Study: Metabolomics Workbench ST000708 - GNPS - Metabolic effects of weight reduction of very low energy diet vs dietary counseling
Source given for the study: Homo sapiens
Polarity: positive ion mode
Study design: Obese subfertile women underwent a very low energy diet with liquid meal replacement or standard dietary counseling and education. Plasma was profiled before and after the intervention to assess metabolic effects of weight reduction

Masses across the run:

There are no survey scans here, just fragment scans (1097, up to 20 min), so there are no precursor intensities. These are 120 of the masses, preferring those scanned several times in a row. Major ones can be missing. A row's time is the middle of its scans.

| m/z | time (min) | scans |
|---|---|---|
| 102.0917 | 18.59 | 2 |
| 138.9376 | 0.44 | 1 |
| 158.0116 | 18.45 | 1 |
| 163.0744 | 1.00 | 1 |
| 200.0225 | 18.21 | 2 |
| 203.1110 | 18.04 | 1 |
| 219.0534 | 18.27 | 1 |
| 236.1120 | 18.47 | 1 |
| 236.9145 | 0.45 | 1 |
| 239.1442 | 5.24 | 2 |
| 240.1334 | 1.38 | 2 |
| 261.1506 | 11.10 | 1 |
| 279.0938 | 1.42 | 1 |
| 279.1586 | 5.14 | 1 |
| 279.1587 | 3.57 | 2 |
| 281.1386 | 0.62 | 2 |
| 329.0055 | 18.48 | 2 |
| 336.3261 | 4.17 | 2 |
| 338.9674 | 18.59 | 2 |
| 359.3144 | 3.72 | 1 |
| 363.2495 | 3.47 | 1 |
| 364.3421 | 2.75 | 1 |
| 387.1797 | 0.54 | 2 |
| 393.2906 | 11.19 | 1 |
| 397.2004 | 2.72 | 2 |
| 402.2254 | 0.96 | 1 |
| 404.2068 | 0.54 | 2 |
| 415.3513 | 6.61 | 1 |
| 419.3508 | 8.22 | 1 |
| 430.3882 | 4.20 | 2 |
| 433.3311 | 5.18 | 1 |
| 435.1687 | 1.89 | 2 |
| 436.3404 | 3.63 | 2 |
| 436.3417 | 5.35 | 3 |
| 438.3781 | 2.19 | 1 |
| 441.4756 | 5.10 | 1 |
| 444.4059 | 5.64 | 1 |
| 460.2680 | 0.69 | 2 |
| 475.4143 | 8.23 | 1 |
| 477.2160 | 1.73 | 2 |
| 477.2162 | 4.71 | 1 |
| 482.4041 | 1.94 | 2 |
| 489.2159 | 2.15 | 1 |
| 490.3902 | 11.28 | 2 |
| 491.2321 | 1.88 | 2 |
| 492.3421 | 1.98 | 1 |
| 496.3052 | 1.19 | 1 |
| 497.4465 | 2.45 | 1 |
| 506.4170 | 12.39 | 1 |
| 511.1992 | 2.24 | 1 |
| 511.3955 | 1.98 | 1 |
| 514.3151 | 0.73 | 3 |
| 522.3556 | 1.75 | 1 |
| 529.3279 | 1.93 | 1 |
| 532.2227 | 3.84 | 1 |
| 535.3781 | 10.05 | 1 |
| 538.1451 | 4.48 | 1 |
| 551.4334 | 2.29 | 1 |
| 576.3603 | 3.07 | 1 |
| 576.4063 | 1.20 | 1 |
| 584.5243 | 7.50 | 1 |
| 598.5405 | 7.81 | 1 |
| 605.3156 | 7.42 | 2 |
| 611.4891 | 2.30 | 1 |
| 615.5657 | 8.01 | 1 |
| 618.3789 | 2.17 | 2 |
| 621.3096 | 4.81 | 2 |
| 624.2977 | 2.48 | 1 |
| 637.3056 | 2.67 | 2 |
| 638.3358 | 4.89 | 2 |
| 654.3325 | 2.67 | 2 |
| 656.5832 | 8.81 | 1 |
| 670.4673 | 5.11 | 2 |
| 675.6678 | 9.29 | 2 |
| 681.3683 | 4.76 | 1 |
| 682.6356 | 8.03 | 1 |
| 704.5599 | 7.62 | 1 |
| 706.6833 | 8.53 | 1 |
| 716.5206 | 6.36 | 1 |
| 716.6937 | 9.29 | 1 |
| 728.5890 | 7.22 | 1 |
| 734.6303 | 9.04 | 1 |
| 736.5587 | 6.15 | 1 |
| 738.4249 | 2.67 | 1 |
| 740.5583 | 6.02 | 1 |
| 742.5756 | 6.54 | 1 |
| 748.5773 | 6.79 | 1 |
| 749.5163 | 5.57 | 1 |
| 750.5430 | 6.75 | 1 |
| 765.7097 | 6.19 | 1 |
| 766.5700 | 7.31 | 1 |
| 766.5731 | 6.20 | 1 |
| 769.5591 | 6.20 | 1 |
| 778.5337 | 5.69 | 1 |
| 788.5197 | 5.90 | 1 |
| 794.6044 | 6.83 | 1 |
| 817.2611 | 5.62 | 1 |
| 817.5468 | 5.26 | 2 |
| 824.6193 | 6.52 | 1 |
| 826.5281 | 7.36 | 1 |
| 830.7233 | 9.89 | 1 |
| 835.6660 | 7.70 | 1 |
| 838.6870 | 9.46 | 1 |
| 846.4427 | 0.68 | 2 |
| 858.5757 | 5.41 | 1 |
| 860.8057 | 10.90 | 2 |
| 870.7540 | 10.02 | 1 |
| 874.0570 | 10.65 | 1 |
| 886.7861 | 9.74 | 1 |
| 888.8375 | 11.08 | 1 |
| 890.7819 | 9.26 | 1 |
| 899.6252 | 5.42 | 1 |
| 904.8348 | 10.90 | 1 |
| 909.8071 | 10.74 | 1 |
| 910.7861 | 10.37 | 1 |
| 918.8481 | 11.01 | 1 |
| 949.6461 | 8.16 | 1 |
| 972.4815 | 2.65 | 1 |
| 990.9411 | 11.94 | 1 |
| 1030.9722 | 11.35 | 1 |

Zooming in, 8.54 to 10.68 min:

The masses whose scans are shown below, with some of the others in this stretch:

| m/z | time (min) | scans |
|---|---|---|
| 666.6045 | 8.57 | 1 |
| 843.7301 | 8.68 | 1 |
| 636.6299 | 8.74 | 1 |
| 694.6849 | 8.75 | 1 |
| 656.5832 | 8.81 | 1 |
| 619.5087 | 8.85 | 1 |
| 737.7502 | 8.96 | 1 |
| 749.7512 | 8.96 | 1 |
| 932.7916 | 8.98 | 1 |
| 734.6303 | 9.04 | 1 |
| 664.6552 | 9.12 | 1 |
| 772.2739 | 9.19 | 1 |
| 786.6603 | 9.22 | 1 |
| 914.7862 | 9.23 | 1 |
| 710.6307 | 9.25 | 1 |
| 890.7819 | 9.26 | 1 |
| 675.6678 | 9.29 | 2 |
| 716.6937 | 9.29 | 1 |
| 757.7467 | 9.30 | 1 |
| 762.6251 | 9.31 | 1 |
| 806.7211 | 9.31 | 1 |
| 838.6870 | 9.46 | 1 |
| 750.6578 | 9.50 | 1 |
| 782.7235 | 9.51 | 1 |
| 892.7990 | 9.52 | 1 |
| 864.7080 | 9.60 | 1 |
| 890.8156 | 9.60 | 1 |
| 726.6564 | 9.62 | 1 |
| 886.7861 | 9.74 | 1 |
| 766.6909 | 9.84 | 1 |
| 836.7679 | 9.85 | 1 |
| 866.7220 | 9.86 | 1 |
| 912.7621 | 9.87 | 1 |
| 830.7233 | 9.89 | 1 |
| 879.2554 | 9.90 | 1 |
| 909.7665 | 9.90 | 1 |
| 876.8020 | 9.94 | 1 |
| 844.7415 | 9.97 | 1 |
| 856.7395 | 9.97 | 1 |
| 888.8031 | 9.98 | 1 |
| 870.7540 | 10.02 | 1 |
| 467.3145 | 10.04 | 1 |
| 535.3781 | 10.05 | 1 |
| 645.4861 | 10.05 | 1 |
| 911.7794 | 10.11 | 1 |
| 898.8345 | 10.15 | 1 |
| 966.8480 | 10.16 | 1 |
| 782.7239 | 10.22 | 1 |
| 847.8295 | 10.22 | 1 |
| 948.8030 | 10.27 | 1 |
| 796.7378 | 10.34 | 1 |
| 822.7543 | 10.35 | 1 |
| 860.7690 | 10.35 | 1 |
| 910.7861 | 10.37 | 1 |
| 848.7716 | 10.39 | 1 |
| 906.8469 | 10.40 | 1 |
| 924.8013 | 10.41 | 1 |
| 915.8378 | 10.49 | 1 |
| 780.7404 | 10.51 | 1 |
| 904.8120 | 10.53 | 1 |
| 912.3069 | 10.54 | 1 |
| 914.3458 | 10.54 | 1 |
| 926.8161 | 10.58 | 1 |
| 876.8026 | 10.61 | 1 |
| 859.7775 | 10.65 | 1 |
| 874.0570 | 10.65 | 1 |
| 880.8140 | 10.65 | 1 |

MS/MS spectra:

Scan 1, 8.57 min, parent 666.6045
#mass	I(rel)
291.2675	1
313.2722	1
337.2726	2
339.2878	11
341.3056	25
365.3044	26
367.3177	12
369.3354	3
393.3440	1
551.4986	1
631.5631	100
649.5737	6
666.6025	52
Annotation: Fragments are those of a diacylglycerol. Mass fits DG 38:2, C41H76O5, as [M+NH4]+.
Peak formulas, by exact mass:
- 666.6025: C41H80NO5+ (precursor)
- 649.5737: C41H77O5+ loss of NH3
- 631.5631: C41H75O4+ loss of H2O + NH3
- 367.3177: C23H43O3+
- 365.3044: C23H41O3+
- 341.3056: C21H41O3+
- 339.2878: C21H39O3+

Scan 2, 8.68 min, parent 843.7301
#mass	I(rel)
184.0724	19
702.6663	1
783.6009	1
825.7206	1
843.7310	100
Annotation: Likely the lipid SM 44:1;O2 (C49H99N2O6P, [M+H]+). (p = 0.89).
Peak formulas, by exact mass:
- 843.7310: C49H100N2O6P+ (precursor)
- 825.7206: C49H98N2O5P+ loss of H2O
- 184.0724: C5H15NO4P+

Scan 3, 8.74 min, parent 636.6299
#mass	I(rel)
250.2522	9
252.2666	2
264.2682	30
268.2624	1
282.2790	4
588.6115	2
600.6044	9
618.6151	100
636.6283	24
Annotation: [M+H]+ of Cer 41:1;O2, C41H81NO3 (rule-based lipid annotation).
Peak formulas, by exact mass:
- 636.6283: C41H82NO3+ (precursor)
- 618.6151: C41H80NO2+ loss of H2O
- 600.6044: C41H78NO+ loss of 2 H2O
- 282.2790: C18H36NO+
- 264.2682: C18H34N+
- 250.2522: C17H32N+

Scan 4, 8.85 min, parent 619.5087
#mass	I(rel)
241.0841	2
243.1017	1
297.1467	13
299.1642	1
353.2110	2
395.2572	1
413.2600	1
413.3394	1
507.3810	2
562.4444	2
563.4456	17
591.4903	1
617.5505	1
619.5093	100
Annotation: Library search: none. Ranked ion formulas (unconfirmed): C42H67O3+, score 0.66. The first would be C42H66O3 as [M+H]+. Assuming C42H67O3+: fragment formulas: 563.4456 C38H59O3+, 507.3810 C34H51O3+, 395.2572 C26H35O3+, 353.2110 C23H29O3+, 299.1642 C19H23O3+, 297.1467 C19H21O3+, 243.1017 C15H15O3+, 241.0841 C15H13O3+. Mass differences fit C4H8 to 563.4456.

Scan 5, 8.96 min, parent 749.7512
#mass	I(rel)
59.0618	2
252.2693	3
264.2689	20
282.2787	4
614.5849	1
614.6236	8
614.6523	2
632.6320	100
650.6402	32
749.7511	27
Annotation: Lipid Cer 48:2;O2 (C48H93NO3, [M+NH4]+); chains and positions are not fixed. (p = 0.91).
Peak formulas, by exact mass:
- 749.7511: C48H97N2O3+ (precursor)
- 650.6402: C42H84NO3+ loss of C6H13N
- 632.6320: C42H82NO2+
- 264.2689: C18H34N+

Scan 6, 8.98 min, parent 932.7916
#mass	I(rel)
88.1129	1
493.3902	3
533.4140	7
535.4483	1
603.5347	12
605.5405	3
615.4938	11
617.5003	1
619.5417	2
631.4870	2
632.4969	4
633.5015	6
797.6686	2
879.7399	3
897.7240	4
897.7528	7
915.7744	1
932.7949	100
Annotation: Composition C57H106NO8+; not identified further. (p = 0.96). Class: Glycerolipids.
Peak formulas, by exact mass:
- 932.7949: C57H106NO8+ (precursor)
- 897.7528: C57H101O7+ loss of H2O + NH3
- 879.7399: C57H99O6+ loss of 2 H2O + NH3
- 632.4969: C39H68O6+•
- 631.4870: C39H67O6+
- 615.4938: C39H67O5+
- 603.5347: C39H71O4+

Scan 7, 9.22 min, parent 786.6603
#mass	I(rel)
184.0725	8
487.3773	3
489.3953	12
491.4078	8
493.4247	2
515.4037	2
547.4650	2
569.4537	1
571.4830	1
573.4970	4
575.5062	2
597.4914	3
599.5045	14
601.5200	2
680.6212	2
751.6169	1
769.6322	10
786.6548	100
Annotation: Precursor ion composition C49H88NO6+; no structure assigned.
Peak formulas, by exact mass:
- 786.6548: C49H88NO6+ (precursor)
- 769.6322: C49H85O6+ loss of NH3
- 751.6169: C49H83O5+ loss of H2O + NH3
- 680.6212: C42H82NO5+
- 601.5200: C39H69O4+
- 599.5045: C39H67O4+
- 569.4537: C37H61O4+
- 493.4247: C31H57O4+
- 491.4078: C31H55O4+
- 489.3953: C31H53O4+
- 487.3773: C31H51O4+

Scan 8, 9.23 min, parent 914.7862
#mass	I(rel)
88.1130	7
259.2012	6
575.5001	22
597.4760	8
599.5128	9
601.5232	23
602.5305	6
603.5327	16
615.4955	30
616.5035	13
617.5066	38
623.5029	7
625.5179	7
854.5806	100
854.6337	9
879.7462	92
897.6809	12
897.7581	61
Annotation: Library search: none. Formula: undetermined. Mass differences fit NH3 to 897.7581, H2O + NH3 to 879.7462.

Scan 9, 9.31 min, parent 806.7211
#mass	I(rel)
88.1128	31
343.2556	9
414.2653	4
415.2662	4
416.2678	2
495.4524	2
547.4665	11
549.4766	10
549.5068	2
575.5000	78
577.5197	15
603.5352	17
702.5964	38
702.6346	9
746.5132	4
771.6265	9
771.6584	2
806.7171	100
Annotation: Composition C50H96NO6+; not identified further. (p = 0.98). Class: Glycerolipids.
Peak formulas, by exact mass:
- 806.7171: C50H96NO6+ (precursor)
- 702.6346: C45H84NO4+
- 603.5352: C39H71O4+
- 577.5197: C37H69O4+
- 575.5000: C37H67O4+
- 549.4766: C34H63NO4+•

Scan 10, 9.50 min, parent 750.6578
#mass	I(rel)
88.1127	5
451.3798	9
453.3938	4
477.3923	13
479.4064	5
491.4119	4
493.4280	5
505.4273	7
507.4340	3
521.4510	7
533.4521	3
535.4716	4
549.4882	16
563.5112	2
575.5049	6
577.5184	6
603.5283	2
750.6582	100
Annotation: Composition C46H88NO6+; not identified further. (p = 0.97).
Peak formulas, by exact mass:
- 750.6582: C46H88NO6+ (precursor)
- 577.5184: C37H69O4+
- 575.5049: C37H67O4+
- 549.4882: C35H65O4+
- 535.4716: C34H63O4+
- 533.4521: C34H61O4+
- 479.4064: C30H55O4+
- 477.3923: C30H53O4+
- 453.3938: C28H53O4+
- 451.3798: C28H51O4+

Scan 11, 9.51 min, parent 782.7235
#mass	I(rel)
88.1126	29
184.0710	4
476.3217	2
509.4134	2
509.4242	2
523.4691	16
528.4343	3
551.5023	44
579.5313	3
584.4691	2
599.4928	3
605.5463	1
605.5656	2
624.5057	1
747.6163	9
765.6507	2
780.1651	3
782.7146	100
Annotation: The ion is best explained as C48H96NO6+.
Peak formulas, by exact mass:
- 782.7146: C48H96NO6+ (precursor)
- 579.5313: C37H71O4+
- 551.5023: C35H67O4+
- 523.4691: C33H63O4+
- 88.1126: C5H14N+

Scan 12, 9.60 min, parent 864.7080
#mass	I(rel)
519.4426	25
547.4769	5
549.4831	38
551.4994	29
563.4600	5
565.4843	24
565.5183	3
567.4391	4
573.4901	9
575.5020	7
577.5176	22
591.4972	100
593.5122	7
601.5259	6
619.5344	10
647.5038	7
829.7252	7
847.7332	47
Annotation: Composition C55H94NO6+; not identified further. (p = 0.97). Class: Glycerolipids.
Peak formulas, by exact mass:
- 647.5038: C43H67O4+
- 619.5344: C42H69NO2+•
- 593.5122: C37H69O5+
- 591.4972: C37H67O5+
- 577.5176: C37H69O4+
- 575.5020: C37H67O4+
- 567.4391: C37H59O4+
- 551.4994: C35H67O4+
- 549.4831: C35H65O4+

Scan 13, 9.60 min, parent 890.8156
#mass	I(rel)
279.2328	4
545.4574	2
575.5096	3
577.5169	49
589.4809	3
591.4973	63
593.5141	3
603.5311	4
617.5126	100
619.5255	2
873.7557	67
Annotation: Ion formula probably C56H108NO6+. The call may need more than this one scan.

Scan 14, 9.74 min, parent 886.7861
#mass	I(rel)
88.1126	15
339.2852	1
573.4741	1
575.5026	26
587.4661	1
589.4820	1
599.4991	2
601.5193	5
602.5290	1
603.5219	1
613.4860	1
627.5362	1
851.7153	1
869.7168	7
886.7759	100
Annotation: Composition C56H104NO6+; not identified further. (p = 0.96).
Peak formulas, by exact mass:
- 886.7759: C56H104NO6+ (precursor)
- 601.5193: C39H69O4+
- 599.4991: C39H67O4+
- 575.5026: C37H67O4+

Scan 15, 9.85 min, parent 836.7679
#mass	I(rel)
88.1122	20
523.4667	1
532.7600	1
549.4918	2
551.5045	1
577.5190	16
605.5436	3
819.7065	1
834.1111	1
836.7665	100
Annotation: Composition C52H102NO6+; not identified further. (p = 0.99).
Peak formulas, by exact mass:
- 836.7665: C52H102NO6+ (precursor)
- 577.5190: C37H69O4+
- 551.5045: C35H67O4+

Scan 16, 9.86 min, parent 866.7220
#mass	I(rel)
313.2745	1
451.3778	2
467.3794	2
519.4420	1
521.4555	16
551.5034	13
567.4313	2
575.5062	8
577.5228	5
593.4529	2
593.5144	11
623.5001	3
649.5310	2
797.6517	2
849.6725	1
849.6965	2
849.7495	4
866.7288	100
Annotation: Precursor ion composition C55H96NO6+; no structure assigned.
Peak formulas, by exact mass:
- 866.7288: C55H96NO6+ (precursor)
- 849.6965: C55H93O6+ loss of NH3
- 797.6517: C50H87NO6+•
- 623.5001: C41H67O4+
- 593.5144: C37H69O5+
- 593.4529: C39H61O4+
- 577.5228: C40H67NO+•
- 575.5062: C40H65NO+•
- 551.5034: C35H67O4+
- 521.4555: C33H61O4+
- 451.3778: C28H51O4+
- 313.2745: C19H37O3+

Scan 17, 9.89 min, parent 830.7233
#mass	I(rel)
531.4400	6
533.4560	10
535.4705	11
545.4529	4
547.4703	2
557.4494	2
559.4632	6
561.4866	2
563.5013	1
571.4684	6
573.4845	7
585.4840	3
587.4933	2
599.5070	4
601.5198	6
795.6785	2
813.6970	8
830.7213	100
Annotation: Composition C52H96NO6+; not identified further. (p = 0.99).
Peak formulas, by exact mass:
- 830.7213: C52H96NO6+ (precursor)
- 813.6970: C52H93O6+ loss of NH3
- 795.6785: C52H91O5+ loss of H2O + NH3
- 601.5198: C39H69O4+
- 587.4933: C37H65NO4+•
- 585.4840: C38H65O4+
- 573.4845: C37H65O4+
- 571.4684: C37H63O4+
- 563.5013: C36H67O4+
- 561.4866: C36H65O4+
- 547.4703: C35H63O4+
- 545.4529: C35H61O4+
- 535.4705: C34H63O4+
- 533.4560: C34H61O4+
- 531.4400: C34H59O4+

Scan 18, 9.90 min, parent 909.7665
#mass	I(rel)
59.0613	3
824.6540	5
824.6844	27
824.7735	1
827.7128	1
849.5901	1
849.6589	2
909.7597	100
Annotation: Composition C57H101N2O6+; not identified further. This ion alone may not settle the call. (p = 0.94).
Peak formulas, by exact mass:
- 909.7597: C57H101N2O6+ (precursor)
- 824.6844: C56H90NO3+
- 59.0613: C2H7N2+

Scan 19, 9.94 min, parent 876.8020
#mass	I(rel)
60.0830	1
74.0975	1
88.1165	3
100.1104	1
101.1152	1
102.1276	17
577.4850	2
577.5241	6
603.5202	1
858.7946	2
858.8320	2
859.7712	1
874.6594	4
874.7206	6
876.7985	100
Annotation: Composition C55H106NO6+; not identified further. (p = 0.99).
Peak formulas, by exact mass:
- 876.7985: C55H106NO6+ (precursor)
- 577.4850: C36H65O5+

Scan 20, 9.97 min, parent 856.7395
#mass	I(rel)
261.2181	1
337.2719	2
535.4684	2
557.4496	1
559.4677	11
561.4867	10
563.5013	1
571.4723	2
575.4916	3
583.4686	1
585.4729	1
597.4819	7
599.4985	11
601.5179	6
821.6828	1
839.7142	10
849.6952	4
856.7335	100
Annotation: Composition C54H98NO6+; not identified further. (p = 1.00).
Peak formulas, by exact mass:
- 856.7335: C54H98NO6+ (precursor)
- 839.7142: C54H95O6+ loss of NH3
- 601.5179: C39H69O4+
- 599.4985: C39H67O4+
- 597.4819: C39H65O4+
- 583.4686: C38H63O4+
- 575.4916: C36H65NO4+•
- 571.4723: C37H63O4+
- 563.5013: C36H67O4+
- 561.4867: C36H65O4+
- 559.4677: C36H63O4+
- 535.4684: C34H63O4+
- 337.2719: C21H37O3+

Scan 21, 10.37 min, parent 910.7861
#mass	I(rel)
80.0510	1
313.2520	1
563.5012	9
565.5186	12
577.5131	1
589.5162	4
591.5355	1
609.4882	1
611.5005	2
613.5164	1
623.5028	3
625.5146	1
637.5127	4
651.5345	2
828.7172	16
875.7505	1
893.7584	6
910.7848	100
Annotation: Composition C58H104NO6+; not identified further. (p = 1.00).
Peak formulas, by exact mass:
- 910.7848: C58H104NO6+ (precursor)
- 893.7584: C58H101O6+ loss of NH3
- 875.7505: C58H99O5+ loss of H2O + NH3
- 828.7172: C56H94NO3+
- 651.5345: C43H71O4+
- 625.5146: C41H69O4+
- 623.5028: C41H67O4+
- 613.5164: C40H69O4+
- 611.5005: C40H67O4+
- 609.4882: C40H65O4+
- 589.5162: C38H69O4+
- 565.5186: C36H69O4+
- 563.5012: C36H67O4+
- 313.2520: C22H33O+

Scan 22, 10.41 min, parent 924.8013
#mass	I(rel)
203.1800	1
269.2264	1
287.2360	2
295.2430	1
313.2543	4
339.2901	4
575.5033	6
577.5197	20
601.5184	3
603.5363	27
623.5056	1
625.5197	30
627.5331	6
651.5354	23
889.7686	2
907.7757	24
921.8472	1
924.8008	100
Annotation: Composition C59H106NO6+; not identified further. (p = 1.00).
Peak formulas, by exact mass:
- 924.8008: C59H106NO6+ (precursor)
- 907.7757: C59H103O6+ loss of NH3
- 651.5354: C43H71O4+
- 627.5331: C41H71O4+
- 625.5197: C41H69O4+
- 623.5056: C41H67O4+
- 601.5184: C39H69O4+
- 577.5197: C37H69O4+
- 575.5033: C37H67O4+
- 339.2901: C21H39O3+
- 295.2430: C22H31+
- 287.2360: C20H31O+
- 269.2264: C20H29+
- 203.1800: C15H23+

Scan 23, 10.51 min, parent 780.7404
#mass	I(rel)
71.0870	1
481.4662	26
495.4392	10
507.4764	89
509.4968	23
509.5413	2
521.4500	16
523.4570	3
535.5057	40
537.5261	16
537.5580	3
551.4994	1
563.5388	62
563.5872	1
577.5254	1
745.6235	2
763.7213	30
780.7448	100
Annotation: Likely formula C49H94O5 ([M+NH4]+, ion C49H98NO5+). (p = 0.96).
Peak formulas, by exact mass:
- 780.7448: C49H98NO5+ (precursor)
- 563.5388: C37H71O3+
- 537.5261: C35H69O3+
- 535.5057: C35H67O3+
- 507.4764: C33H63O3+
- 495.4392: C31H59O4+

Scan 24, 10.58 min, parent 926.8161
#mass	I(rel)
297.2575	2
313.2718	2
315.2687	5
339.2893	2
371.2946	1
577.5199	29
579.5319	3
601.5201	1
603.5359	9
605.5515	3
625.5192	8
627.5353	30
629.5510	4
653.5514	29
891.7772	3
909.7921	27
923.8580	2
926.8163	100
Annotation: Composition C59H108NO6+; not identified further. (p = 1.00).
Peak formulas, by exact mass:
- 926.8163: C59H108NO6+ (precursor)
- 909.7921: C59H105O6+ loss of NH3
- 891.7772: C59H103O5+ loss of H2O + NH3
- 653.5514: C43H73O4+
- 629.5510: C41H73O4+
- 627.5353: C41H71O4+
- 625.5192: C41H69O4+
- 603.5359: C39H71O4+
- 579.5319: C37H71O4+
- 339.2893: C21H39O3+
- 315.2687: C22H35O+
- 313.2718: C19H37O3+
- 297.2575: C22H33+

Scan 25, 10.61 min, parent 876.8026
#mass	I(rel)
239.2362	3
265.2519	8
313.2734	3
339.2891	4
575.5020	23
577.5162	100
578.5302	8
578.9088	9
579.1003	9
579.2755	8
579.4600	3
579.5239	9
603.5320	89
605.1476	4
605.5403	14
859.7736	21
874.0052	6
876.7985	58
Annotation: triacylglycerol; TG 52:2; C55H102O6; [M+NH4]+.
Peak formulas, by exact mass:
- 876.7985: C55H106NO6+ (precursor)
- 859.7736: C55H103O6+ loss of NH3
- 605.5403: C38H71NO4+•
- 603.5320: C39H71O4+
- 577.5162: C37H69O4+
- 575.5020: C37H67O4+
- 339.2891: C21H39O3+
- 265.2519: C18H33O+

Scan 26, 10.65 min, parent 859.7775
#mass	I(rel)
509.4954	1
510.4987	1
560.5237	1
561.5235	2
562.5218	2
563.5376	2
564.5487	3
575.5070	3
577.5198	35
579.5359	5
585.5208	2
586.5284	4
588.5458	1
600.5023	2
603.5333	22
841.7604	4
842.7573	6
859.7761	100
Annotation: Comes out with scan 25, and together they fit one molecule, C55H102O6, as [M+NH4]+ there and [M+H]+ here. The ion is then C55H103O6+.
Peak formulas, by exact mass:
- 859.7761: C55H103O6+ (precursor)
- 841.7604: C55H101O5+ loss of H2O
- 603.5333: C39H71O4+
- 586.5284: C39H70O3+•
- 585.5208: C39H69O3+
- 579.5359: C37H71O4+
- 577.5198: C37H69O4+
- 563.5376: C37H71O3+
- 561.5235: C37H69O3+

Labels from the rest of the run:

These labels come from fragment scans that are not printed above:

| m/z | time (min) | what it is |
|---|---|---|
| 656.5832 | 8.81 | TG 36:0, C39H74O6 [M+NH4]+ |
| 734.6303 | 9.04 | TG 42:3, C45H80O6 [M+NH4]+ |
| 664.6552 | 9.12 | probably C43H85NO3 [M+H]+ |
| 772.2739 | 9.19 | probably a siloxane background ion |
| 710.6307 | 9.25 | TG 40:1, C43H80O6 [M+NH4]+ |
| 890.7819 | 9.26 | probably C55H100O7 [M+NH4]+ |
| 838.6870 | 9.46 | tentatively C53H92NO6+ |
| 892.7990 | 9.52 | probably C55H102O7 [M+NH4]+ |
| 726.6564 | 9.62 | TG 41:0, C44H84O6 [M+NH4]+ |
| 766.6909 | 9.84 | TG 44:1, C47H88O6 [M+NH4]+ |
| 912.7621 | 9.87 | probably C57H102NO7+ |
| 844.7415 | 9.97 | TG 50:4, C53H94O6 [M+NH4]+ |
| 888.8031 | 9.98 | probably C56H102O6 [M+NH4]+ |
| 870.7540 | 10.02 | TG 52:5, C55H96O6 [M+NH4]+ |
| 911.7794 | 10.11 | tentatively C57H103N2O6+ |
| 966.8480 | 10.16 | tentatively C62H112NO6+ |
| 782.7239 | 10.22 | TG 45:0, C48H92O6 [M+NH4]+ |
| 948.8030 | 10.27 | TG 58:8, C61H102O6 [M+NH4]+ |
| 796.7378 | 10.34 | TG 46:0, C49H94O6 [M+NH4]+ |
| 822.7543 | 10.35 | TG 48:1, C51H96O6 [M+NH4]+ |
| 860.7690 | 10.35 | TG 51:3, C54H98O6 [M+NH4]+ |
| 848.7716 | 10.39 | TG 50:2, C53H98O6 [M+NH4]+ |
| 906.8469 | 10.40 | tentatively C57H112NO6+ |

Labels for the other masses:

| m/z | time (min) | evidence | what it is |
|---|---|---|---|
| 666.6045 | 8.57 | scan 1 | DG 38:2, C41H76O5 [M+NH4]+ |
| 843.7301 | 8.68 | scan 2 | likely SM 44:1;O2, C49H99N2O6P [M+H]+ |
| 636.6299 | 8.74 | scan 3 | Cer 41:1;O2, C41H81NO3 [M+H]+ |
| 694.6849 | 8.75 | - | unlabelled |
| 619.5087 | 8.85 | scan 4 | unlabelled |
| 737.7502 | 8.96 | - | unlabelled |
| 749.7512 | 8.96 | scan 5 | Cer 48:2;O2, C48H93NO3 [M+NH4]+ |
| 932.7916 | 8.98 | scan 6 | C57H106NO8+ |
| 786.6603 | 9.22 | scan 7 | C49H88NO6+ |
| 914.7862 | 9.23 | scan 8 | unlabelled |
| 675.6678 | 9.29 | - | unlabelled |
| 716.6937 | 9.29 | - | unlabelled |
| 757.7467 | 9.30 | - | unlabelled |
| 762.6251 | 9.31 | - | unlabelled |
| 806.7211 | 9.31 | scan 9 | C50H96NO6+ |
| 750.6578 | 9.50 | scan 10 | C46H88NO6+ |
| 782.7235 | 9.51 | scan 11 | C48H96NO6+ |
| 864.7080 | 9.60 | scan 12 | C55H94NO6+ |
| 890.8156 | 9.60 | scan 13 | tentatively C56H108NO6+ |
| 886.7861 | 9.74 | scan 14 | C56H104NO6+ |
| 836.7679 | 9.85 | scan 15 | C52H102NO6+ |
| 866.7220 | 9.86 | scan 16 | C55H96NO6+ |
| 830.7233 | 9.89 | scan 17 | C52H96NO6+ |
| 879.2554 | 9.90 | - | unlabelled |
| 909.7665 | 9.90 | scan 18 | probably C57H101N2O6+ |
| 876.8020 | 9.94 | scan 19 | C55H106NO6+ |
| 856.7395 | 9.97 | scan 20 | C54H98NO6+ |
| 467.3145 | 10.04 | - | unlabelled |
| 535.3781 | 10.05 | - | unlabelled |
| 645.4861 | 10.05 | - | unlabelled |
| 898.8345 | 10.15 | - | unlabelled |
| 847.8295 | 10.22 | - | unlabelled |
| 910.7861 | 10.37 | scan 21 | C58H104NO6+ |
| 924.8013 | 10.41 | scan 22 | C59H106NO6+ |
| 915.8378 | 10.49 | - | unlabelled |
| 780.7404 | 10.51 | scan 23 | probably C49H94O5 [M+NH4]+ |
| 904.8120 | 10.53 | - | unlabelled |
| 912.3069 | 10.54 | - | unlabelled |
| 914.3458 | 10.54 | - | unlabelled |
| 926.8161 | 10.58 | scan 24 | C59H108NO6+ |
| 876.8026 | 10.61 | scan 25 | TG 52:2, C55H102O6 [M+NH4]+ |
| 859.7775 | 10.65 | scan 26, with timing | probably [M+H]+ of the molecule that gives 876.8026 (TG 52:2) |
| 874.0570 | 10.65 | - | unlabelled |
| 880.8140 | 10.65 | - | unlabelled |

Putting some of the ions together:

- At 10.61 min, 2 masses probably come from one molecule, TG 52:2 (C55H102O6): 876.8026 [M+NH4]+ and 859.7775 [M+H]+.